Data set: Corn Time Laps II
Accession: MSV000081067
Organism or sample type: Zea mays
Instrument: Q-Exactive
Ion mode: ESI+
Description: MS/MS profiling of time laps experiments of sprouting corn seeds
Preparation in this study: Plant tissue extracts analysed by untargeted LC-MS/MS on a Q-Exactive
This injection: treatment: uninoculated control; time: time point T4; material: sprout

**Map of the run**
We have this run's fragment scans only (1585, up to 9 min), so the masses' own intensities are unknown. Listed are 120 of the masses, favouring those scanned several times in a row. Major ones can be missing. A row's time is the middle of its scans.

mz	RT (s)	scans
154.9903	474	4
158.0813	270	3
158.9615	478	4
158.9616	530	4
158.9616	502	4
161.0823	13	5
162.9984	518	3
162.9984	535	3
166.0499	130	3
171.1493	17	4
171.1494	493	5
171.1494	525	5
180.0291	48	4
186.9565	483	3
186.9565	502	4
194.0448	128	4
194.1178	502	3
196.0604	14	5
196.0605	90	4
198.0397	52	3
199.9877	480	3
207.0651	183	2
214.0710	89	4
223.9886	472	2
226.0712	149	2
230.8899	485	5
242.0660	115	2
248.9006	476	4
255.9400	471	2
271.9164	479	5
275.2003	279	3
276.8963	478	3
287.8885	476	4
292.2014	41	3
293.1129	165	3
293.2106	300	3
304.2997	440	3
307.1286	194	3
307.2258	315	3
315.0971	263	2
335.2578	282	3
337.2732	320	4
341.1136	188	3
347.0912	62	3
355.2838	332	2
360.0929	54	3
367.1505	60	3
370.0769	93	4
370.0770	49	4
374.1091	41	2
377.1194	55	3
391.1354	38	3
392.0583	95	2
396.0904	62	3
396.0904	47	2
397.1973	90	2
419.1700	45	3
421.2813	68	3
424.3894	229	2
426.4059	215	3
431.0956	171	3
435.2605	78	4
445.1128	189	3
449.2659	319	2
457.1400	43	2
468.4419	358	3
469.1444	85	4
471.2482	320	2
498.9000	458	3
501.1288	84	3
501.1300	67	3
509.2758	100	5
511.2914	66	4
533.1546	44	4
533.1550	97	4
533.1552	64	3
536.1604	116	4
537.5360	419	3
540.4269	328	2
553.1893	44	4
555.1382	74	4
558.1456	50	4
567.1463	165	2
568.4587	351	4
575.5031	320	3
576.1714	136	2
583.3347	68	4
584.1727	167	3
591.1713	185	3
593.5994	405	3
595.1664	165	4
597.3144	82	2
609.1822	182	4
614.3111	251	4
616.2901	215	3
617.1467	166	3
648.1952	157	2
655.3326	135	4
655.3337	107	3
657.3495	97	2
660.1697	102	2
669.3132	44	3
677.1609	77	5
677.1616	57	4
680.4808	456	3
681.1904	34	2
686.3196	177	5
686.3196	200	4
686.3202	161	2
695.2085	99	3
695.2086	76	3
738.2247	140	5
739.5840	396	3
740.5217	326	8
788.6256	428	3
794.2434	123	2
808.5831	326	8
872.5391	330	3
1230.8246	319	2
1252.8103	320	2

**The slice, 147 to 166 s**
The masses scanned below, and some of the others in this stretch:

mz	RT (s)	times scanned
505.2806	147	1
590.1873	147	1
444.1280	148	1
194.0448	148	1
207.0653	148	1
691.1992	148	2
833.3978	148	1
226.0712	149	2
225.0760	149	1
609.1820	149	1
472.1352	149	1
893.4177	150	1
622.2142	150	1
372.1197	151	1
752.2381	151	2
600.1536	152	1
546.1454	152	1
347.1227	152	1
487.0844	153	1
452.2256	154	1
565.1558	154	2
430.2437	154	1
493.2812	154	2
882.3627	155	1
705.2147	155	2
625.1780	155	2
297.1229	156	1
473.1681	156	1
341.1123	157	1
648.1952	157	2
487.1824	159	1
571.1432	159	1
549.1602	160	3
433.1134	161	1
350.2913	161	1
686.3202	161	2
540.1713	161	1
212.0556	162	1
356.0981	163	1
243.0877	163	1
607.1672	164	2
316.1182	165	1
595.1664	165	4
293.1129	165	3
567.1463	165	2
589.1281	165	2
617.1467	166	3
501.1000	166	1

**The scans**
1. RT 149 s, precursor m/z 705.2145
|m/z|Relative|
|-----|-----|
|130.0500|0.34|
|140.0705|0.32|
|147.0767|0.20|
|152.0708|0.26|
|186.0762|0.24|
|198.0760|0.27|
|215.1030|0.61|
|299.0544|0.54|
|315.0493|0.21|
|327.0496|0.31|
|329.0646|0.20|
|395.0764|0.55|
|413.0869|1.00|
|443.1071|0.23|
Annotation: Fragments with one fitting formula: 152.0708 C8H10NO2+, 147.0767 C5H11N2O3+, 140.0705 C7H10NO2+, 130.0500 C5H8NO3+.

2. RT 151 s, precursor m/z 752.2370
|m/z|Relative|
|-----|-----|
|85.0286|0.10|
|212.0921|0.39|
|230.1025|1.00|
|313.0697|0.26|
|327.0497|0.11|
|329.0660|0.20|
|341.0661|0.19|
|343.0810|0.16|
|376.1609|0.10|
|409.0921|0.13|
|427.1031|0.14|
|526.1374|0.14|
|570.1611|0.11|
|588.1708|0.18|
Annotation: Tentative composition C34H42NO18+. Estimated probability 0.56.
Assigned peaks:
85.0286: C4H5O2+
212.0921: C10H14NO4+
230.1025: C10H16NO5+
313.0697: C17H13O6+
327.0497: C17H11O7+
329.0660: C17H13O7+
341.0661: C18H13O7+
343.0810: C18H15O7+
376.1609: C16H26NO9+
409.0921: C22H17O8+
427.1031: C22H19O9+
570.1611: C28H28NO12+
588.1708: C28H30NO13+

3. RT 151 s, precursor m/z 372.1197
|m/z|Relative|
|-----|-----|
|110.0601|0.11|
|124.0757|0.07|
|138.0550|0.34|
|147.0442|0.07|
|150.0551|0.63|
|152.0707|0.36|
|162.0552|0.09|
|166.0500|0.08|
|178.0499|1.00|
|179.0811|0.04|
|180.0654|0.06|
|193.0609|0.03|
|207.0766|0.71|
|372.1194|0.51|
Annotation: Tentative formulas, best first: C18H18N3O6+ 0.62; C16H20F2N3O3S+ 0.27. The first would be C18H17N3O6 as [M+H]+. Under C18H18N3O6+: peaks explained: 207.0766 C10H11N2O3+, 180.0654 C9H10NO3+, 179.0811 C9H11N2O2+, 178.0499 C9H8NO3+, 166.0500 C8H8NO3+, 162.0552 C9H8NO2+, 152.0707 C8H10NO2+, 150.0551 C8H8NO2+, 147.0442 C9H7O2+, 138.0550 C7H8NO2+, 124.0757 C7H10NO+, 110.0601 C6H8NO+.

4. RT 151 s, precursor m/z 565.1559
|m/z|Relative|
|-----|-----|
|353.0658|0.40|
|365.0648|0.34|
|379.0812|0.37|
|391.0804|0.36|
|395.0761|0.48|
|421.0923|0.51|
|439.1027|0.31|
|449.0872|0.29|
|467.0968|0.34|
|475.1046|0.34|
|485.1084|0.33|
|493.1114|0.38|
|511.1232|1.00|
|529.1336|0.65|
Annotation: Tentatively CC1OC(c2c(O)c(C3OCC(O)C(O)C3O)c3oc(-c4ccc(O)c(O)c4)cc(=O)c3c2O)C(O)C(O)C1O or a related isomer (C26H28O14, [M+H]+). Estimated probability 0.50.
Chance of each structure for C26H28O14 [M+H]+:
CC1OC(c2c(O)c(C3OCC(O)C(O)C3O)c3oc(-c4ccc(O)c(O)c4)cc(=O)c3c2O)C(O)C(O)C1O: 0.17
CC1OC(c2c(O)c(C3OCC(O)C(O)C3O)c(O)c3c(=O)cc(-c4ccc(O)c(O)c4)oc23)C(O)C(O)C1O: 0.10
something else: 0.73
Assigned peaks:
353.0658: C19H13O7+
421.0923: C23H17O8+
439.1027: C23H19O9+
449.0872: C24H17O9+
467.0968: C24H19O10+
475.1046: C26H19O9+
485.1084: C24H21O11+
493.1114: C26H21O10+
511.1232: C26H23O11+ (loss of 3 H2O)
529.1336: C26H25O12+ (loss of 2 H2O)

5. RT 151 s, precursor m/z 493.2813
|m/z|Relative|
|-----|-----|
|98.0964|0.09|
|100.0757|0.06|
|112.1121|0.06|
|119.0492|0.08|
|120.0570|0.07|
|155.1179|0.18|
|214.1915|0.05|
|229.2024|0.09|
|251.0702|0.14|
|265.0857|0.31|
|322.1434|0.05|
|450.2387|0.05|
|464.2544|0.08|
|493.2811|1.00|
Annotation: Tentatively O=C1C2c3cc(ccc3OC2c2ccc(O)cc2)C2CC(O)=NCCCN1CCCCNCCCN2 or a related isomer (C28H36N4O4, [M+H]+). Estimated probability 0.52.
Chance of each structure for C28H36N4O4 [M+H]+:
O=C1C2c3cc(ccc3OC2c2ccc(O)cc2)C2CC(O)=NCCCN1CCCCNCCCN2: 0.35
O=C1CC2NCCCNCCCCN(CCCN1)C(=O)C=Cc1ccc(O)c(c1)Oc1ccc2cc1: 0.12
O=C1CC2NCCCNCCCCN(CCCN1)C(=O)C1c3c(cccc32)OC1c1ccc(O)cc1: 0.11
O=C1CC2NCCCCNCCCN(CCCN1)C(=O)C1c3cc2ccc3OC1c1ccc(O)cc1: 0.06
something else: 0.36
Assigned peaks:
98.0964: C6H12N+
100.0757: C5H10NO+
112.1121: C7H14N+
119.0492: C8H7O+
120.0570: C8H8O+•
155.1179: C8H15N2O+
214.1915: C11H24N3O+
229.2024: C11H25N4O+
251.0702: C16H11O3+
265.0857: C17H13O3+
322.1434: C20H20NO3+
450.2387: C26H32N3O4+ (loss of C2H5N)
464.2544: C27H34N3O4+ (loss of CH3N)
493.2811: C28H37N4O4+ precursor

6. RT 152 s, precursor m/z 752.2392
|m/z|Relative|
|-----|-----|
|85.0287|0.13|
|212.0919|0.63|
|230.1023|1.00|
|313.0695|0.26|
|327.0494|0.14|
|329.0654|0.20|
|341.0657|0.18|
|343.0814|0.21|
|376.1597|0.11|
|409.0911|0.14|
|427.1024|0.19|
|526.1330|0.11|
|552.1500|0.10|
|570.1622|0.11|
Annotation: Tentative composition C34H42NO18+. Estimated probability 0.56.
Assigned peaks:
85.0287: C4H5O2+
212.0919: C10H14NO4+
230.1023: C10H16NO5+
313.0695: C17H13O6+
327.0494: C17H11O7+
329.0654: C17H13O7+
341.0657: C18H13O7+
343.0814: C18H15O7+
376.1597: C16H26NO9+
409.0911: C22H17O8+
427.1024: C22H19O9+
526.1330: C26H24NO11+
552.1500: C25H28O14+•
570.1622: C28H28NO12+

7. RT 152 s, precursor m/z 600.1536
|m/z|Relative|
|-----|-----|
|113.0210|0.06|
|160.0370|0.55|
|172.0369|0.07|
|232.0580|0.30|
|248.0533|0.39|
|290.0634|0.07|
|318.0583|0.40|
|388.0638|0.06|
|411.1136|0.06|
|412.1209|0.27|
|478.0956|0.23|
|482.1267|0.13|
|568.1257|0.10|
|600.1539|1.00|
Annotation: Tentative formulas, best first: C23H31NNaO16+ 0.18. Precursor loses CH4O to 568.1257.

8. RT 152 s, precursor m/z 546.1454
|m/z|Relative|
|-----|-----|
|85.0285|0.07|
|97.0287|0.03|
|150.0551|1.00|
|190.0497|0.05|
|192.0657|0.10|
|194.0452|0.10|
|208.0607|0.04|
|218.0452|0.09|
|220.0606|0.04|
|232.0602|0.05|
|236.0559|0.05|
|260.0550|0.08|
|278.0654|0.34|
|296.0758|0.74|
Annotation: Tentative composition C22H28NO15+. Estimated probability 0.82.
Assigned peaks:
85.0285: C4H5O2+
150.0551: C8H8NO2+
190.0497: C10H8NO3+
192.0657: C10H10NO3+
194.0452: C9H8NO4+
218.0452: C11H8NO4+
220.0606: C11H10NO4+
232.0602: C12H10NO4+
236.0559: C11H10NO5+
260.0550: C13H10NO5+
278.0654: C13H12NO6+
296.0758: C13H14NO7+

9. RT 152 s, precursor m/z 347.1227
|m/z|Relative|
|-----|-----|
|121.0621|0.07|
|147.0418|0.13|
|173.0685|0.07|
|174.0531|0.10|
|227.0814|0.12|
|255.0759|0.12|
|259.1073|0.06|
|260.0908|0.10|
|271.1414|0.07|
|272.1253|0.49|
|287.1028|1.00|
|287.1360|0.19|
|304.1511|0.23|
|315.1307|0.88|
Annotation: Ion C17H19N2O6+, likely [M+H]+ of C17H18N2O6; structure open.

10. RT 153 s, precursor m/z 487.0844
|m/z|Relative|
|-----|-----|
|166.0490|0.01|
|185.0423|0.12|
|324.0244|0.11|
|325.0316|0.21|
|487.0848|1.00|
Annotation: Tentatively Hyperoside, O=c1c(OC2OC(CO)C(O)C(O)C2O)c(-c2ccc(O)c(O)c2)oc2cc(O)cc(O)c12 or a related isomer (C21H20O12, [M+Na]+). Estimated probability 0.65.
Assigned peaks:
185.0423: C6H10NaO5+
324.0244: C15H9NaO7+•
325.0316: C15H10NaO7+
487.0848: C21H20NaO12+ precursor

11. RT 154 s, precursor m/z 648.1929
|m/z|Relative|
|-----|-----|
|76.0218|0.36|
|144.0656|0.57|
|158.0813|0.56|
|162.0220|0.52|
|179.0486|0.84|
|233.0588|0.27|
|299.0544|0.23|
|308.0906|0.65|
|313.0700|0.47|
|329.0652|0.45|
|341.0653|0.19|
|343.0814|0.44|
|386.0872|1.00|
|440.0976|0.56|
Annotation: Tentative composition C30H34NO15+. This scan alone may not settle the call. Estimated probability 0.63.
Assigned peaks:
144.0656: C6H10NO3+
158.0813: C7H12NO3+
179.0486: C13H7O+
233.0588: C16H9O2+
299.0544: C16H11O6+
308.0906: C18H14NO4+
313.0700: C17H13O6+
329.0652: C17H13O7+
341.0653: C18H13O7+
343.0814: C18H15O7+
386.0872: C19H16NO8+
440.0976: C22H18NO9+

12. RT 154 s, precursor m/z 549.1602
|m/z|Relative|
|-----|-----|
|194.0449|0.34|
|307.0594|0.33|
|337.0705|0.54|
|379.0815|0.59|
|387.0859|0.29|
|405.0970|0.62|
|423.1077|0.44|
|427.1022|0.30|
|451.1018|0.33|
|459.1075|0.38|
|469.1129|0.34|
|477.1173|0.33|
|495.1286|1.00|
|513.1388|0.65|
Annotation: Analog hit: Isoviolanthin | CC1OC(c2c(O)c(C3OC(CO)C(O)C(O)C3O)c3oc(-c4ccc(O)cc4)cc(=O)c3c2O)C(O)C(O)C1O | [M+H]+ | delta -30.0106 | -CH2O. That gives C26H28O13 ([M+H]+). The scaffold is a hypothesis.
Assigned peaks:
307.0594: C18H11O5+
337.0705: C19H13O6+
387.0859: C23H15O6+
405.0970: C23H17O7+
423.1077: C23H19O8+
427.1022: C22H19O9+
451.1018: C24H19O9+
459.1075: C26H19O8+
469.1129: C24H21O10+
477.1173: C26H21O9+
495.1286: C26H23O10+ (loss of 3 H2O)
513.1388: C26H25O11+ (loss of 2 H2O)

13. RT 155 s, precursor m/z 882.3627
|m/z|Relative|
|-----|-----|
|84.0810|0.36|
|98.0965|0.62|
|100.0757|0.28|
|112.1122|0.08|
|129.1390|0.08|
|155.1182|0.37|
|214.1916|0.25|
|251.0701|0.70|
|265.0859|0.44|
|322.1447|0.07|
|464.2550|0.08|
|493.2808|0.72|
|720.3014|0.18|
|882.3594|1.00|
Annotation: Fragments with one fitting formula: 155.1182 C8H15N2O+, 129.1390 C7H17N2+, 112.1122 C7H14N+, 100.0757 C5H10NO+, 98.0965 C6H12N+, 84.0810 C5H10N+.

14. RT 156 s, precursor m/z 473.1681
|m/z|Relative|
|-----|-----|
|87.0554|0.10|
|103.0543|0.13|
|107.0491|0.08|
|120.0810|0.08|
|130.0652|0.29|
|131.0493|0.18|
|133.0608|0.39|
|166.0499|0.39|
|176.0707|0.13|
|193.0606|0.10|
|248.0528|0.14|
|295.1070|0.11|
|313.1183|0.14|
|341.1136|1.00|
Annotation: Fragments with one fitting formula: 130.0652 C9H8N+, 120.0810 C8H10N+, 107.0491 C7H7O+, 103.0543 C8H7+, 87.0554 C3H7N2O+.

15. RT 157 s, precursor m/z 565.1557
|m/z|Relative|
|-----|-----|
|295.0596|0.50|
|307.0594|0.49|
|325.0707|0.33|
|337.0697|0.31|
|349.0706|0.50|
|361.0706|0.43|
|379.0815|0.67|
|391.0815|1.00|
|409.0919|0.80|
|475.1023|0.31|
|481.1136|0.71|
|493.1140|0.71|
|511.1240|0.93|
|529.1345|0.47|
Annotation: Tentative: Isoschaftoside (C26H28O14, [M+H]+), O=c1cc(-c2ccc(O)cc2)oc2c(C3OC(CO)C(O)C(O)C3O)c(O)c(C3OCC(O)C(O)C3O)c(O)c12, or a close isomer. Ambiguous: Schaftoside (O=c1cc(-c2ccc(O)cc2)oc2c(C3OCC(O)C(O)C3O)c(O)c(C3OC(CO)C(O)C(O)C3O)c(O)c12) fits too.
Assigned peaks:
295.0596: C17H11O5+
307.0594: C18H11O5+
325.0707: C18H13O6+
337.0697: C19H13O6+
475.1023: C26H19O9+
481.1136: C25H21O10+
493.1140: C26H21O10+
511.1240: C26H23O11+ (loss of 3 H2O)
529.1345: C26H25O12+ (loss of 2 H2O)

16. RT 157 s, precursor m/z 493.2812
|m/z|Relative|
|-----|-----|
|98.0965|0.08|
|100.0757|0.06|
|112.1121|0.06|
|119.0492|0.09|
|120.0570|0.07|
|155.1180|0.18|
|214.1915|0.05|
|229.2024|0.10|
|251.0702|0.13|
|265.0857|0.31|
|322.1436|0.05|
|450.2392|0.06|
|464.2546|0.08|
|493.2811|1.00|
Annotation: Tentatively O=C1C2c3cc(ccc3OC2c2ccc(O)cc2)C2CC(O)=NCCCN1CCCCNCCCN2 or a related isomer (C28H36N4O4, [M+H]+). Estimated probability 0.52.
Chance of each structure for C28H36N4O4 [M+H]+:
O=C1C2c3cc(ccc3OC2c2ccc(O)cc2)C2CC(O)=NCCCN1CCCCNCCCN2: 0.35
O=C1CC2NCCCNCCCCN(CCCN1)C(=O)C=Cc1ccc(O)c(c1)Oc1ccc2cc1: 0.12
O=C1CC2NCCCNCCCCN(CCCN1)C(=O)C1c3c(cccc32)OC1c1ccc(O)cc1: 0.11
O=C1CC2NCCCCNCCCN(CCCN1)C(=O)C1c3cc2ccc3OC1c1ccc(O)cc1: 0.06
something else: 0.36
Assigned peaks:
98.0965: C6H12N+
100.0757: C5H10NO+
112.1121: C7H14N+
119.0492: C8H7O+
120.0570: C8H8O+•
155.1180: C8H15N2O+
214.1915: C11H24N3O+
229.2024: C11H25N4O+
251.0702: C16H11O3+
265.0857: C17H13O3+
322.1436: C20H20NO3+
450.2392: C26H32N3O4+ (loss of C2H5N)
464.2546: C27H34N3O4+ (loss of CH3N)
493.2811: C28H37N4O4+ precursor

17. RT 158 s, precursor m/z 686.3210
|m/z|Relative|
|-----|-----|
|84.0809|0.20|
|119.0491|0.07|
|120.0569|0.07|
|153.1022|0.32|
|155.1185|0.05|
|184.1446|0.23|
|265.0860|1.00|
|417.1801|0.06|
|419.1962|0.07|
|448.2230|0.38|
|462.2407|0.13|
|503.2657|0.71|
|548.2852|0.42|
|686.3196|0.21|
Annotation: Fragments with one fitting formula: 153.1022 C8H13N2O+, 84.0809 C5H10N+.

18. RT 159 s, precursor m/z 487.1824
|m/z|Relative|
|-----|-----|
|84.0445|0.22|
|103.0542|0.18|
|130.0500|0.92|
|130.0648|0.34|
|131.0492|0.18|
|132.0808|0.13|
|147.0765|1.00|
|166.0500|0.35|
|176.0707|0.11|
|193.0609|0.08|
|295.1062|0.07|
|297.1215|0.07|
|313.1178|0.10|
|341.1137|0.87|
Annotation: Ion C23H27N4O8+, likely [M+H]+ of C23H26N4O8; structure open. Estimated probability 0.73. Class: Carboxylic acids and derivatives.
Chance of each structure for C23H26N4O8 [M+H]+:
NC(=O)CCC(NC(=O)C(Cc1ccccc1)N=CC=C1C=C(C(=O)O)NC(C(=O)O)C1)C(=O)O (in silico): 0.06
NC(=O)CCC(NC(=O)C1=CC(=CC=NC(Cc2ccccc2)C(=O)O)CC(C(=O)O)N1)C(=O)O (in silico): 0.05
something else: 0.89
Assigned peaks:
84.0445: C4H6NO+
103.0542: C8H7+
130.0500: C5H8NO3+
130.0648: C9H8N+
131.0492: C9H7O+
132.0808: C9H10N+
147.0765: C5H11N2O3+
166.0500: C8H8NO3+
176.0707: C10H10NO2+
193.0609: C9H9N2O3+
313.1178: C17H17N2O4+
341.1137: C18H17N2O5+

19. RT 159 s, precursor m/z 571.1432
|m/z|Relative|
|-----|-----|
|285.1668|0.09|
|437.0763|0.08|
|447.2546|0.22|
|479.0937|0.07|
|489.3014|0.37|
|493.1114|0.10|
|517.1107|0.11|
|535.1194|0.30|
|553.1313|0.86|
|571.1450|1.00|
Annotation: Elutes with scan 12, and the two masses fit one molecule, C26H28O13, as [M+H]+ there and [M+Na]+ here. The ion is then C26H28NaO13+.
Assigned peaks:
479.0937: C23H20NaO10+ (loss of C3H8O3)
553.1313: C26H26NaO12+ (loss of H2O)
571.1450: C26H28NaO13+ precursor

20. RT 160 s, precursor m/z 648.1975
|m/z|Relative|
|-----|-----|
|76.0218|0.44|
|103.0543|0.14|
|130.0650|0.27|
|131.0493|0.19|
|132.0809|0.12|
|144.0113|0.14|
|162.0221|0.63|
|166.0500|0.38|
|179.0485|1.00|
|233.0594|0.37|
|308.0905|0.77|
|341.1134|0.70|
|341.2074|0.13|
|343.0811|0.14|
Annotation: Fragments with one fitting formula: 132.0809 C9H10N+, 130.0650 C9H8N+, 103.0543 C8H7+.

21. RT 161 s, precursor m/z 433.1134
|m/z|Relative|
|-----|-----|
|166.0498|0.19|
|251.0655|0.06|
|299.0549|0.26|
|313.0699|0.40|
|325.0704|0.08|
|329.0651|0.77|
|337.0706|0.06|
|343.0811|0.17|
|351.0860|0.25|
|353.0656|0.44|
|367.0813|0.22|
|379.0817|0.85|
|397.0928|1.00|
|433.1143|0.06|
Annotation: Ion formula C21H21O10+; adduct and structure open. Estimated probability 1.00. Class: Flavonoids.
Assigned peaks:
299.0549: C16H11O6+
313.0699: C17H13O6+
325.0704: C18H13O6+
329.0651: C17H13O7+
337.0706: C19H13O6+
343.0811: C18H15O7+ (loss of C3H6O3)
351.0860: C20H15O6+
353.0656: C19H13O7+
367.0813: C20H15O7+
379.0817: C21H15O7+ (loss of 3 H2O)
397.0928: C21H17O8+ (loss of 2 H2O)
433.1143: C21H21O10+ precursor

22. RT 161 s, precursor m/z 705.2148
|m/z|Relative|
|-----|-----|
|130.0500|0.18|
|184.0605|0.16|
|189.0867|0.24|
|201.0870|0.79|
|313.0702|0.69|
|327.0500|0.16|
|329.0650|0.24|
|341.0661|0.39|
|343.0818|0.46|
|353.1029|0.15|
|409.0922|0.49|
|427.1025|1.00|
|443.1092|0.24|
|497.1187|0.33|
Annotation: Fragments with one fitting formula: 130.0500 C5H8NO3+.

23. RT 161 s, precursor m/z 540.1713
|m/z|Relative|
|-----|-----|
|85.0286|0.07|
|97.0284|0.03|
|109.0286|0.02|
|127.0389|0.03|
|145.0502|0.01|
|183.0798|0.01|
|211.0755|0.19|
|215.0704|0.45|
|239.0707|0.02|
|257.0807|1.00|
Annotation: Ion C24H30NO13+, likely [M+NH4]+ of C24H26O13; structure open. Estimated probability 0.90.
Assigned peaks:
85.0286: C4H5O2+
211.0755: C14H11O2+
215.0704: C13H11O3+
257.0807: C15H13O4+

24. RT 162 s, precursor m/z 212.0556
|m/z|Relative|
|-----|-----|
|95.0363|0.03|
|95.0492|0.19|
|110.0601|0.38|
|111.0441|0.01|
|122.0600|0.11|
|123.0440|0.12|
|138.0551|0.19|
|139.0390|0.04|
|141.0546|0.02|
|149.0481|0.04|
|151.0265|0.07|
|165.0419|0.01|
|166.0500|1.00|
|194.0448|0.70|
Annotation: [M+H]+ of C9H9NO5, probably DIMBOA, COc1ccc2c(c1)OC(O)C(=O)N2O. Estimated probability 0.80. Class: Benzoxazines.
Chance of each structure for C9H9NO5 [M+H]+:
DIMBOA, COc1ccc2c(c1)OC(O)C(=O)N2O: 0.80
something else: 0.20
Assigned peaks:
95.0492: C6H7O+
110.0601: C6H8NO+
122.0600: C7H8NO+ (loss of C2H2O4)
123.0440: C7H7O2+ (loss of C2H3NO3)
138.0551: C7H8NO2+ (loss of C2H2O3)
139.0390: C7H7O3+ (loss of C2H3NO2)
166.0500: C8H8NO3+ (loss of CH2O2)
194.0448: C9H8NO4+ (loss of H2O)

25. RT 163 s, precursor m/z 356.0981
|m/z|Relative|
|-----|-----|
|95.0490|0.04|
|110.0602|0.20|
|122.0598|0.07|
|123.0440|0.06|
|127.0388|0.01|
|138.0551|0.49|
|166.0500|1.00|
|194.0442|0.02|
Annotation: Tentatively DIMBOA + O-Hex, COc1ccc2c(c1)OC(OC1OC(CO)C(O)C(O)C1O)C(=O)N2O or a related isomer (C15H19NO10, [M+H-H2O]+). Estimated probability 0.54.
Chance of each structure for C15H19NO10 [M+H-H2O]+:
DIMBOA + O-Hex, COc1ccc2c(c1)OC(OC1OC(CO)C(O)C(O)C1O)C(=O)N2O: 0.32
something else: 0.68
Assigned peaks:
110.0602: C6H8NO+
122.0598: C7H8NO+
123.0440: C7H7O2+
138.0551: C7H8NO2+
166.0500: C8H8NO3+

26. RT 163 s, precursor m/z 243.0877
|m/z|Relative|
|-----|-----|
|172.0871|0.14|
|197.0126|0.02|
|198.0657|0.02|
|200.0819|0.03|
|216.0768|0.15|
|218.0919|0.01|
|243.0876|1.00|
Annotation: Best structure, with high confidence: lumichrome, Cc1cc2nc3[nH]c(=O)[nH]c(=O)c3nc2cc1C (C12H10N4O2, [M+H]+). Estimated probability 0.95.
Chance of each structure for C12H10N4O2 [M+H]+:
lumichrome, Cc1cc2nc3[nH]c(=O)[nH]c(=O)c3nc2cc1C: 0.95
something else: 0.05
Assigned peaks:
172.0871: C10H10N3+ (loss of C2HNO2)
198.0657: C11H8N3O+ (loss of CH3NO)
200.0819: C11H10N3O+ (loss of HNCO)
216.0768: C11H10N3O2+ (loss of HCN)
243.0876: C12H11N4O2+ precursor

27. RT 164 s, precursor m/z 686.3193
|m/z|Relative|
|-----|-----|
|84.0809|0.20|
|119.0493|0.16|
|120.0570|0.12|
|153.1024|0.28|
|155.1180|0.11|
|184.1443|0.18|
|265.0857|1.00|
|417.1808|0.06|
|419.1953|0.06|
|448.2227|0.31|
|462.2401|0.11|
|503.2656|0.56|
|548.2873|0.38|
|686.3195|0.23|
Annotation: Tentative formulas, best first: C37H44N5O8+ 0.14. Fragments with one fitting formula: 155.1180 C8H15N2O+, 153.1024 C8H13N2O+, 84.0809 C5H10N+.

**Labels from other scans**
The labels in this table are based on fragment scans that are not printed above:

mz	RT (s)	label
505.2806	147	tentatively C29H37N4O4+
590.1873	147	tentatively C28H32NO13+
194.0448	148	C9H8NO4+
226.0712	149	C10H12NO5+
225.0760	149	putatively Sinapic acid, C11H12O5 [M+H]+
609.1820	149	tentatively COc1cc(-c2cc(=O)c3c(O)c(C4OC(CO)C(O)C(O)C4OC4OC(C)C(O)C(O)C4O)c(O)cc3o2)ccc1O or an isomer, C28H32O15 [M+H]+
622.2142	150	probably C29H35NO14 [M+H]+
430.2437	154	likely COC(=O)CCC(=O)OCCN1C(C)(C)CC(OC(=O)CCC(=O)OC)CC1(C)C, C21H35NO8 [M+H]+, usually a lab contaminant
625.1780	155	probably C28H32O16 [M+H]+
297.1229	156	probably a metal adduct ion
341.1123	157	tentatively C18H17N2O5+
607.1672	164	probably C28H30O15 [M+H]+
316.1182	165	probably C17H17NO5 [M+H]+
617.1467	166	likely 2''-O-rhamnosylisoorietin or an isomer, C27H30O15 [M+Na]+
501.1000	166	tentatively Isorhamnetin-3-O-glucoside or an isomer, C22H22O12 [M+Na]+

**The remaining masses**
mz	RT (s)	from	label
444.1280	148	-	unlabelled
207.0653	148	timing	probably [M+H-H2O]+ of the molecule that gives 225.0760 (putatively Sinapic acid)
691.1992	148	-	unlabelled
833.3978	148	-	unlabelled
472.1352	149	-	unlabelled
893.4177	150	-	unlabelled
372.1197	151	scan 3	unlabelled
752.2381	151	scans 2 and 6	tentatively C34H42NO18+
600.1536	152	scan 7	unlabelled
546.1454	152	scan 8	tentatively C22H28NO15+
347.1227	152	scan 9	probably C17H18N2O6 [M+H]+
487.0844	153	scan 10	tentatively Hyperoside or an isomer, C21H20O12 [M+Na]+
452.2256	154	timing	probably [M+Na]+ of the molecule that gives 430.2437 (C21H35NO8), usually a lab contaminant
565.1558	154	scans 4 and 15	tentatively CC1OC(c2c(O)c(C3OCC(O)C(O)C3O)c3oc(-c4ccc(O)c(O)c4)cc(=O)c3c2O)C(O)C(O)C1O or an isomer, C26H28O14 [M+H]+
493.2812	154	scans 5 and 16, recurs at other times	tentatively O=C1C2c3cc(ccc3OC2c2ccc(O)cc2)C2CC(O)=NCCCN1CCCCNCCCN2 or an isomer, C28H36N4O4 [M+H]+ (perhaps background, or a peak's tail)
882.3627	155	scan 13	unlabelled
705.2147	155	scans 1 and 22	unlabelled
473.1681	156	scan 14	unlabelled
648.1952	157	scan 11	tentatively C30H34NO15+
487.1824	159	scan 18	probably C23H26N4O8 [M+H]+
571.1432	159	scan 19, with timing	probably [M+Na]+ of the molecule that gives 549.1602 (C26H28O13)
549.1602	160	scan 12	probably C26H28O13 [M+H]+
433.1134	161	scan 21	C21H21O10+
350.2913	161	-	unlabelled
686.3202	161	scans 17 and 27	unlabelled
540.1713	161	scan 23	probably C24H26O13 [M+NH4]+
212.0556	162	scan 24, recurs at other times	likely DIMBOA, C9H9NO5 [M+H]+ (perhaps background, or a peak's tail)
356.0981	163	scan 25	tentatively DIMBOA + O-Hex or an isomer, C15H19NO10 [M+H-H2O]+
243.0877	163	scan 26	lumichrome, C12H10N4O2 [M+H]+
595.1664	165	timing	probably [M+H]+ of the molecule that gives 617.1467 (likely 2''-O-rhamnosylisoorietin or an isomer)
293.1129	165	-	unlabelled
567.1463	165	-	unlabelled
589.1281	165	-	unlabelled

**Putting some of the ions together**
- At 149 s, 2 masses probably come from one molecule, putatively Sinapic acid (C11H12O5): 225.0760 [M+H]+ and 207.0653 [M+H-H2O]+.
- At 154 s, 2 masses probably come from one molecule, likely COC(=O)CCC(=O)OCCN1C(C)(C)CC(OC(=O)CCC(=O)OC)CC1(C)C (C21H35NO8), usually a lab contaminant: 430.2437 [M+H]+ and 452.2256 [M+Na]+.
- At 160 s, 2 masses probably come from one molecule, C26H28O13: 549.1602 [M+H]+ and 571.1432 [M+Na]+.
- At 166 s, 2 masses probably come from one molecule, likely 2''-O-rhamnosylisoorietin or an isomer (C27H30O15): 617.1467 [M+Na]+ and 595.1664 [M+H]+.